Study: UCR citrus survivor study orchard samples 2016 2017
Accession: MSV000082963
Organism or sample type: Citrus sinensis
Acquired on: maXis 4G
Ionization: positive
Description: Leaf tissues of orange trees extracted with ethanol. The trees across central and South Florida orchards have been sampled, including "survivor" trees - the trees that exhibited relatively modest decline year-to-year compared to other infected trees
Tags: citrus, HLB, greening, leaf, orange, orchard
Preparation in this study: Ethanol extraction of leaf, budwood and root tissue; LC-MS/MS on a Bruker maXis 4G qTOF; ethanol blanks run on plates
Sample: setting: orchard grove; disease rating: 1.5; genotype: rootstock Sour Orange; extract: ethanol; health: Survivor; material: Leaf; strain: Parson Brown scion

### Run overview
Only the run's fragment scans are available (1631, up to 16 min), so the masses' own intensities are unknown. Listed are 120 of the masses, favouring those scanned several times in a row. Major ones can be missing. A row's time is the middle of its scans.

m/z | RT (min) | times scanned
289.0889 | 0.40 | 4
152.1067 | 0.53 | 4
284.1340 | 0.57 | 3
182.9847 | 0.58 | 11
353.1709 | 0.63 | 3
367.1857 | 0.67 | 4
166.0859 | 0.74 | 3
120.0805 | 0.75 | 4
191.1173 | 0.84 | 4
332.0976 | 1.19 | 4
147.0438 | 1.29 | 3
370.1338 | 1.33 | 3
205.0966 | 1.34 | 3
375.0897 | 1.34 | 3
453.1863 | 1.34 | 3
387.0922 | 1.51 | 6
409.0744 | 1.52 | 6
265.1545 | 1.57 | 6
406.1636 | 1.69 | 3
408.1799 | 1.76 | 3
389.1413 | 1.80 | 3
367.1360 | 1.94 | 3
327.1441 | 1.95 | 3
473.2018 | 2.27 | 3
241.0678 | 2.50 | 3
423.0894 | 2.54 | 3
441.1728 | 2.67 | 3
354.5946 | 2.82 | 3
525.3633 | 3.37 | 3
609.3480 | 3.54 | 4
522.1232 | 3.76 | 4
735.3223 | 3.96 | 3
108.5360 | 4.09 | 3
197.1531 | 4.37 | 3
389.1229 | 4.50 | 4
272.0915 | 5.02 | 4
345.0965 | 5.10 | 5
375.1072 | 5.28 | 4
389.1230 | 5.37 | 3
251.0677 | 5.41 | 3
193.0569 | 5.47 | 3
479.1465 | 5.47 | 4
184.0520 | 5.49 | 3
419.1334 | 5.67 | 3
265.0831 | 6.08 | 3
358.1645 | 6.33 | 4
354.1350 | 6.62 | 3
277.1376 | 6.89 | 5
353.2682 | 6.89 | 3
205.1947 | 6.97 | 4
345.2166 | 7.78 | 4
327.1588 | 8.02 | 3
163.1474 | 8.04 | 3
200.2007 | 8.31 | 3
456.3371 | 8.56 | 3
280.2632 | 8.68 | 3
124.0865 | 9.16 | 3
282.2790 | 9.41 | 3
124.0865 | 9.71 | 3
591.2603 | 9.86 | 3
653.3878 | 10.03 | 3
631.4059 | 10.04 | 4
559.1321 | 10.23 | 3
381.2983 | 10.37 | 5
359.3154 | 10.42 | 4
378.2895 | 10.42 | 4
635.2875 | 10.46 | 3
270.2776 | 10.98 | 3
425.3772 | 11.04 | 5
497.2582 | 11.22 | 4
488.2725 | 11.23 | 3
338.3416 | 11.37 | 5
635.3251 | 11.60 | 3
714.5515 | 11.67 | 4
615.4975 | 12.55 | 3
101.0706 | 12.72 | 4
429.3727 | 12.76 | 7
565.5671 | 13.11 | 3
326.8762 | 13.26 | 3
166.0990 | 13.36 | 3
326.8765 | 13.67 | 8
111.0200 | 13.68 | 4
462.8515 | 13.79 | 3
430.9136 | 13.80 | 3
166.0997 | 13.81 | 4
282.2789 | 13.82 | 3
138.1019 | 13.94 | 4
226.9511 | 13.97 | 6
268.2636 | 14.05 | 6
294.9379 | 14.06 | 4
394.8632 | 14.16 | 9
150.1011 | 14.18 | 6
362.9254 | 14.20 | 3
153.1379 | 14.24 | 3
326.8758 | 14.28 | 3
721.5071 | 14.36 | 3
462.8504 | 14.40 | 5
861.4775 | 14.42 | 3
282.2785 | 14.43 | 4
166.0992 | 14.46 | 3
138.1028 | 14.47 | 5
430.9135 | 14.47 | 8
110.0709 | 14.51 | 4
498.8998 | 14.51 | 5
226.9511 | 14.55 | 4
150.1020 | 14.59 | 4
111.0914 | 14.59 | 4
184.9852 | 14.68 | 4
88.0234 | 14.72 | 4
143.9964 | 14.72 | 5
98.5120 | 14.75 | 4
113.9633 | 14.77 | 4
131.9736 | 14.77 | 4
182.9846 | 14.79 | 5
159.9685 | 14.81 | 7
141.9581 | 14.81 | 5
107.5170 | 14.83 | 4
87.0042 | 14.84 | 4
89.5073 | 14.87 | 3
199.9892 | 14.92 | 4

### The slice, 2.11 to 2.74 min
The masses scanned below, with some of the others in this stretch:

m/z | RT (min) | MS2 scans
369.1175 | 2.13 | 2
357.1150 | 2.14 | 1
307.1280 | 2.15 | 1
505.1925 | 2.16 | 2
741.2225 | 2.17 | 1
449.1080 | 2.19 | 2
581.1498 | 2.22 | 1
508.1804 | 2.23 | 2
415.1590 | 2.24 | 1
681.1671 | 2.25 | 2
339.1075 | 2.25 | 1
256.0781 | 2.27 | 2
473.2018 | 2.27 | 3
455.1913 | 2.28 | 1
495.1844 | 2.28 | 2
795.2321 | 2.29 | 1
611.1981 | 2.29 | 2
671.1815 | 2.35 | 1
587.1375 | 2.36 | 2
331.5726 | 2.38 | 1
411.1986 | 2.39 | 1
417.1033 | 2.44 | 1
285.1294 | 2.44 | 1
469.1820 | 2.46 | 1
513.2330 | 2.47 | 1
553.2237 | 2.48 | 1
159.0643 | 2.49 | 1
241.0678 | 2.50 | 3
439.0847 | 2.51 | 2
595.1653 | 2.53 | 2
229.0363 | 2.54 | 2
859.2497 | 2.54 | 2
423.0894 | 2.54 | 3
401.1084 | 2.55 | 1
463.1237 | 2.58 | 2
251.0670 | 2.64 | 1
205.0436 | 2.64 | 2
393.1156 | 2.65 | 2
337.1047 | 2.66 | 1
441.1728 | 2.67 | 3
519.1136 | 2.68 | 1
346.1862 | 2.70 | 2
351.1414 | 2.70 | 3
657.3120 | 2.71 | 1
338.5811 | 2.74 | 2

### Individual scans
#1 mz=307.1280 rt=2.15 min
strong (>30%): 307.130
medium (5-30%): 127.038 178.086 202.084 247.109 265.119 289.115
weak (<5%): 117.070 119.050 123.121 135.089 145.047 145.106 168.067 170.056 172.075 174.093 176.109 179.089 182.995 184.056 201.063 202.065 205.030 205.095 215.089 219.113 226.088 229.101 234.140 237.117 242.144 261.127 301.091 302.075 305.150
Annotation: Best ion formula, uncertain: C15H19N2O5+. (p = 0.63).
Peak formulas, by exact mass:
  307.130 = C15H19N2O5+ precursor
  289.115 = C15H17N2O4+
  265.119 = C13H17N2O4+
  247.109 = C13H15N2O3+
  226.088 = C14H12NO2+
  219.113 = C12H15N2O2+
  215.089 = C10H15O5+
  205.095 = C11H13N2O2+
  178.086 = C10H12NO2+
  174.093 = C11H12NO+
  172.075 = C11H10NO+
  168.067 = C8H10NO3+
  127.038 = C6H7O3+
  119.050 = C8H7O+
  117.070 = C9H9+

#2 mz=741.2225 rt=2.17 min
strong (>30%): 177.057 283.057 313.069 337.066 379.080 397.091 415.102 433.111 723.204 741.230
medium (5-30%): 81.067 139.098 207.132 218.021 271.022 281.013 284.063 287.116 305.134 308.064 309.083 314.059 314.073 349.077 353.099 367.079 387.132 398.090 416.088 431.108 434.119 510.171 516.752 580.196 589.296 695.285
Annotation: Likely formula C33H40O19 ([M+H]+, ion C33H41O19+). (p = 0.97).
Peak formulas, by exact mass:
  741.230 = C33H41O19+ precursor
  433.111 = C21H21O10+
  415.102 = C21H19O9+
  397.091 = C21H17O8+
  379.080 = C21H15O7+
  367.079 = C20H15O7+
  349.077 = C13H17O11+
  313.069 = C17H13O6+
  309.083 = C11H17O10+
  305.134 = C24H17+
  281.013 = C8H9O11+
Possible structures for C33H40O19 [M+H]+ (probability):
  7-O-[alpha-rhamnosyl-(1->2)-glucosyl]isovitexin, CC1OC(OC2C(Oc3cc4oc(-c5ccc(O)cc5)cc(=O)c4c(O)c3C3OC(CO)C(O)C(O)C3O)OC(CO)C(O)C2O)C(O)C(O)C1O 0.26
  CC1OC(OCC2OC(Oc3cc4oc(-c5ccc(O)cc5)cc(=O)c4c(O)c3C3OC(CO)C(O)C(O)C3O)C(O)C(O)C2O)C(O)C(O)C1O 0.04
  CC1OC(OC2C(c3c(O)cc(OC4OC(CO)C(O)C(O)C4O)c4c(=O)cc(-c5ccc(O)cc5)oc34)OC(CO)C(O)C2O)C(O)C(O)C1O 0.03
  something else 0.67

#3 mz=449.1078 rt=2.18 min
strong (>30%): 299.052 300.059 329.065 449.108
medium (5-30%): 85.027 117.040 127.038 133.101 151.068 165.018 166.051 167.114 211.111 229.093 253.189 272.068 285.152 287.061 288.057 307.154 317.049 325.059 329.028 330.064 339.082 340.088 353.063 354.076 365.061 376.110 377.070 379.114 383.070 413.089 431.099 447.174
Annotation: Composition C21H21O11+; not identified further.

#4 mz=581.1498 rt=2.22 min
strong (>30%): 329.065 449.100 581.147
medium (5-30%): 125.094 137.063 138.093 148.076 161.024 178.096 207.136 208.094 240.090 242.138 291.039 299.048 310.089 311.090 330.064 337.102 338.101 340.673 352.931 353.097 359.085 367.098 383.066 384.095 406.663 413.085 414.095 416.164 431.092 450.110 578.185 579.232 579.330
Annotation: Composition C26H29O15+; not identified further.

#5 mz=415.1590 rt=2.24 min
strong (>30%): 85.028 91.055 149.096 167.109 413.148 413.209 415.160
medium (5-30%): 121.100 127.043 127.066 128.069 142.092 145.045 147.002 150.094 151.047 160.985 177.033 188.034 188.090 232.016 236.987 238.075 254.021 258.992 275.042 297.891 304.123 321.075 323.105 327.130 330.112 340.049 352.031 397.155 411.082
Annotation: Mass differences fit C12H20O10 to 91.055. By mass alone: 91.055 C7H7+. Commonly read as 91.055 (benzyl or tropylium), though other structures fit.

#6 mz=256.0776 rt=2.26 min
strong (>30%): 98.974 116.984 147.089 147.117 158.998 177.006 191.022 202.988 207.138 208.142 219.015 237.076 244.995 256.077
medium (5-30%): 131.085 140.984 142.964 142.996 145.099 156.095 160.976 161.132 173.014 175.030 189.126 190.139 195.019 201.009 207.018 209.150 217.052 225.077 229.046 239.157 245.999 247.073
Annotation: Unassigned.

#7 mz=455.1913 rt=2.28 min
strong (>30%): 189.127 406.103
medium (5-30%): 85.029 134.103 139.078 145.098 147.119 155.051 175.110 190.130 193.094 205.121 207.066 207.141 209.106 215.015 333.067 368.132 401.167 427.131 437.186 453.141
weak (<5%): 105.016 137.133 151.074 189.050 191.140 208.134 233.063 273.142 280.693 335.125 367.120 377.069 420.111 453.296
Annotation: Best ion formula, uncertain: C22H31O10+. A better scan would help confirm this. (p = 0.79).
Peak formulas, by exact mass:
  367.120 = C21H19O6+
  335.125 = C21H19O4+
  207.066 = C11H11O4+
  205.121 = C13H17O2+
  189.127 = C13H17O+
  175.110 = C12H15O+
  151.074 = C9H11O2+
  137.133 = C10H17+
  85.029 = C4H5O2+

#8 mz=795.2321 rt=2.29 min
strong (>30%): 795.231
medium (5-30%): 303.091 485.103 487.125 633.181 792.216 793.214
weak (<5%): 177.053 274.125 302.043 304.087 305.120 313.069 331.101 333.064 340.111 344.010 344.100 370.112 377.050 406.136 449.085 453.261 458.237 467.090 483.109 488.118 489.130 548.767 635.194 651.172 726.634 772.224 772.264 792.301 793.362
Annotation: Best ion formula, uncertain: C34H44NaO20+. A better scan would help confirm this. (p = 0.78).
Peak formulas, by exact mass:
  795.231 = C34H44NaO20+ precursor
  489.130 = C13H29O19+
  449.085 = C22H18NaO9+
  333.064 = C9H17O13+
  305.120 = C11H22NaO8+
  303.091 = C9H19O11+

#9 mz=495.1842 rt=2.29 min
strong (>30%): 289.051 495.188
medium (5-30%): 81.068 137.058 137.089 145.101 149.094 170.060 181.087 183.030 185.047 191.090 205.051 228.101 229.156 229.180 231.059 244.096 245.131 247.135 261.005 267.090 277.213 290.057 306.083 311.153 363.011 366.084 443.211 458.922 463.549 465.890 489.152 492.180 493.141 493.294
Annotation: Composition C22H32NaO11+; not identified further. A better scan would help confirm this.

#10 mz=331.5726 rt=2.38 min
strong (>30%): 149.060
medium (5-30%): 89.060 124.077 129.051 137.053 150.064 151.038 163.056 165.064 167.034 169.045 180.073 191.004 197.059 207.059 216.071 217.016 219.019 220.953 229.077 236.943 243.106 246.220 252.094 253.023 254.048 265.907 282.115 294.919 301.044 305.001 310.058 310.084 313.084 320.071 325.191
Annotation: By mass alone: 124.077 C7H10NO+, 89.060 C4H9O2+.

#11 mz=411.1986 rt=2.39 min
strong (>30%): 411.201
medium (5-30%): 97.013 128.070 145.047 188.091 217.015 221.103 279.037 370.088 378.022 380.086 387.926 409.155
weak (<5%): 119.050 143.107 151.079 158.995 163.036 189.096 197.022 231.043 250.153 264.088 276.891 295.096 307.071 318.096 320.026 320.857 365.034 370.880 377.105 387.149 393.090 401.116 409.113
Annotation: Best ion formula, uncertain: C19H32NaO8+. This ion alone may not settle the call.

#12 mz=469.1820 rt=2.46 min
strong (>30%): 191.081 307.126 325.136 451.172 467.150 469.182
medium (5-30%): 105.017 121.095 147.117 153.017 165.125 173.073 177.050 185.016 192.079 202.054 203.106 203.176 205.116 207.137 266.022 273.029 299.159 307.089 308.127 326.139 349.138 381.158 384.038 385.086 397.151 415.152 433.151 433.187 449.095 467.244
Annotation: Mass differences fit H2O to 451.172, 3 H2O to 415.152, C6H10O5 to 307.126. By mass alone: 147.117 C11H15+, 105.017 C3H5O4+.

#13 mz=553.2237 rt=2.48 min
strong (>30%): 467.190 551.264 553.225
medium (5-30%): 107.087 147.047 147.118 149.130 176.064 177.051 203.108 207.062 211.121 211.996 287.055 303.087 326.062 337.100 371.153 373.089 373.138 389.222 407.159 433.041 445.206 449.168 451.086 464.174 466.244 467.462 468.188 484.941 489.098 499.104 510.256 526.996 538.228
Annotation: Best ion formula, uncertain: C29H38NaO7S+. A better scan would help confirm this. (p = 0.71).
Peak formulas, by exact mass:
  553.225 = C29H38NaO7S+ precursor
  467.190 = C27H31O5S+
  445.206 = C25H33O5S+
  373.138 = C22H22NaO4+
  207.062 = C9H12NaO4+
  203.108 = C10H19O2S+
  177.051 = C8H10NaO3+
  147.047 = C6H11O2S+
  107.087 = C8H11+
Possible structures for C29H38O7S [M+Na]+ (probability):
  Tipelukast, CCCc1c(SCCCOc2ccc(C(C)=O)c(OCCCC(=O)O)c2CCC)ccc(C(C)=O)c1O 0.31
  something else 0.69

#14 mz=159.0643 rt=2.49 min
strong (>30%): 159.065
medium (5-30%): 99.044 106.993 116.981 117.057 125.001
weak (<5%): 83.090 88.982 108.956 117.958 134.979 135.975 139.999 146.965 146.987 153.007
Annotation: Composition C7H11O4+; not identified further. A better scan would help confirm this.

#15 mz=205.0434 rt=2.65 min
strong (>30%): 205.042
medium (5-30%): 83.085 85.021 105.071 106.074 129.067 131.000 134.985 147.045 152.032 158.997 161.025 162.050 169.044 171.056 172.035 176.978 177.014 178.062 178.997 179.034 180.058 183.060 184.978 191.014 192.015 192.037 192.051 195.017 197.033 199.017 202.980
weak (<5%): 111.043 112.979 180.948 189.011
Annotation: Mass differences fit H2S to 171.056. By mass alone: 105.071 C8H9+.

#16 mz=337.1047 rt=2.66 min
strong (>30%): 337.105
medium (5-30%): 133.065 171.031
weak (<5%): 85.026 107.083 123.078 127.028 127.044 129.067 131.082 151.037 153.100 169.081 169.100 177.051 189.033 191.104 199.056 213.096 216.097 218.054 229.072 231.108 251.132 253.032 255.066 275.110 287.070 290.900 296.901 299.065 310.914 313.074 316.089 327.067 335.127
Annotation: Best ion formula, uncertain: C18H18NaO5+.

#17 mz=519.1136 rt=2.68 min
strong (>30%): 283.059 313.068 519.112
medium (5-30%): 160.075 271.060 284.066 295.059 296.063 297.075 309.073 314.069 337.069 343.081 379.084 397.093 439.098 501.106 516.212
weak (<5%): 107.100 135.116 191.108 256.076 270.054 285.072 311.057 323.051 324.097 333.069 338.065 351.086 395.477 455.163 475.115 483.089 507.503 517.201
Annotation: Likely formula C24H22O13 ([M+H]+, ion C24H23O13+). (p = 0.90).
Peak formulas, by exact mass:
  519.112 = C24H23O13+ precursor
  501.106 = C24H21O12+
  483.089 = C24H19O11+
  439.098 = C23H19O9+
  397.093 = C21H17O8+
  351.086 = C20H15O6+
  343.081 = C18H15O7+
  337.069 = C19H13O6+
  313.068 = C17H13O6+
  311.057 = C17H11O6+
  309.073 = C18H13O5+
  297.075 = C17H13O5+
  295.059 = C17H11O5+
  283.059 = C16H11O5+
  271.060 = C15H11O5+
  135.116 = C10H15+
Possible structures for C24H22O13 [M+H]+ (probability):
  O=C(O)CC(=O)OCC1OC(c2c(O)cc(O)c3c(=O)cc(-c4ccc(O)cc4)oc23)C(O)C(O)C1O 0.22
  O=C(O)CC(=O)OCC1OC(c2c(O)cc(O)c3c(=O)c(-c4ccc(O)cc4)coc23)C(O)C(O)C1O 0.11
  something else 0.67

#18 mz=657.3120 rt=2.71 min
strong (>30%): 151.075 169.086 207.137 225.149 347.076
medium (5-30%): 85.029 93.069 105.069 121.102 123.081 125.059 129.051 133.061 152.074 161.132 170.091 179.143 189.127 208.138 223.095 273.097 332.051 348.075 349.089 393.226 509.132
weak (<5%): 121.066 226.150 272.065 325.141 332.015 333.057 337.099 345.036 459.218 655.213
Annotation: Best ion formula, uncertain: C32H49O14+. (p = 0.62).
Peak formulas, by exact mass:
  393.226 = C22H33O6+
  347.076 = C17H15O8+
  273.097 = C12H17O7+
  225.149 = C13H21O3+
  223.095 = C12H15O4+
  207.137 = C13H19O2+
  189.127 = C13H17O+
  179.143 = C12H19O+
  169.086 = C9H13O3+
  161.132 = C12H17+
  151.075 = C9H11O2+
  125.059 = C7H9O2+
  123.081 = C8H11O+
  121.102 = C9H13+
  121.066 = C8H9O+
  105.069 = C8H9+
  93.069 = C7H9+
  85.029 = C4H5O2+

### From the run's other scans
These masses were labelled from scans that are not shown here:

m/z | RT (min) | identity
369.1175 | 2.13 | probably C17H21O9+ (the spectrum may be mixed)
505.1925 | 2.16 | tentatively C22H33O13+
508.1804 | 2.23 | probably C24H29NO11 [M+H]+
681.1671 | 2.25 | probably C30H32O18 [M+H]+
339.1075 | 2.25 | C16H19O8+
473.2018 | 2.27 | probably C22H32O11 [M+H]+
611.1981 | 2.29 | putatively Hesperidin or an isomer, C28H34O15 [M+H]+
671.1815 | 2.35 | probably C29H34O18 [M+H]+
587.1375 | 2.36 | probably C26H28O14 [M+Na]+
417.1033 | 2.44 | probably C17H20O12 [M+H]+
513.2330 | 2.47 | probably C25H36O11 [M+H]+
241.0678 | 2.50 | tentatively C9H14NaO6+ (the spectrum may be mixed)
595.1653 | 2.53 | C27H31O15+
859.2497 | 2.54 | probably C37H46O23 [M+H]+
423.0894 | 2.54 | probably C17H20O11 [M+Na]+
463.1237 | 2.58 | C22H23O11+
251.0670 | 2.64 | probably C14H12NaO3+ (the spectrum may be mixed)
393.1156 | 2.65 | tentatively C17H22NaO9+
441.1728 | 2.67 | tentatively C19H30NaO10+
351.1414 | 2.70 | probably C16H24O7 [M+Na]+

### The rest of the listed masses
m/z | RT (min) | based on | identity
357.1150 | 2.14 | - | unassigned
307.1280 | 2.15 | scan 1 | tentatively C15H19N2O5+
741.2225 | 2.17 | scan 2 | probably C33H40O19 [M+H]+
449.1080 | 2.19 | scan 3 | probably C21H21O11+
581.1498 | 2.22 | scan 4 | probably C26H29O15+
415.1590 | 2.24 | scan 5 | unassigned
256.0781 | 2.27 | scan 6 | unassigned
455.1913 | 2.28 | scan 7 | tentatively C22H31O10+
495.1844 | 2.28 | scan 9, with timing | probably [M+Na]+ of the molecule that gives 473.2018 (C22H32O11)
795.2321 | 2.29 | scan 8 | tentatively C34H44NaO20+
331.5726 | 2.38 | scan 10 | unassigned
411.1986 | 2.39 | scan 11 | tentatively C19H32NaO8+
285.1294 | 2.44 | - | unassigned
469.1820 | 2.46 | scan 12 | unassigned
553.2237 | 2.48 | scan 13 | tentatively C29H38NaO7S+
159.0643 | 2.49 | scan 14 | probably C7H11O4+
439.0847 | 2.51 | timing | probably [M+Na]+ of the molecule that gives 417.1033 (C17H20O12)
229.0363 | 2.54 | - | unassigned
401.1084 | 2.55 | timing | probably [M+H]+ of the molecule that gives 423.0894 (C17H20O11)
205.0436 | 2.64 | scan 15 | unassigned
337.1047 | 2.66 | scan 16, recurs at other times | tentatively C18H18NaO5+ (perhaps background, or a peak's tail)
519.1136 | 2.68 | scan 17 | probably C24H22O13 [M+H]+
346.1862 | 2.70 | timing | probably [M+NH4]+ of the molecule that gives 351.1414 (C16H24O7)
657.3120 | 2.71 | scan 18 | tentatively C32H49O14+
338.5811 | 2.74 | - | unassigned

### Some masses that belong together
- At 2.27 min, 2 masses probably come from one molecule, C22H32O11: 473.2018 [M+H]+ and 495.1844 [M+Na]+.
- At 2.44 min, 2 masses probably come from one molecule, C17H20O12: 417.1033 [M+H]+ and 439.0847 [M+Na]+.
- At 2.54 min, 2 masses probably come from one molecule, C17H20O11: 423.0894 [M+Na]+ and 401.1084 [M+H]+.
- At 2.70 min, 2 masses probably come from one molecule, C16H24O7: 351.1414 [M+Na]+ and 346.1862 [M+NH4]+.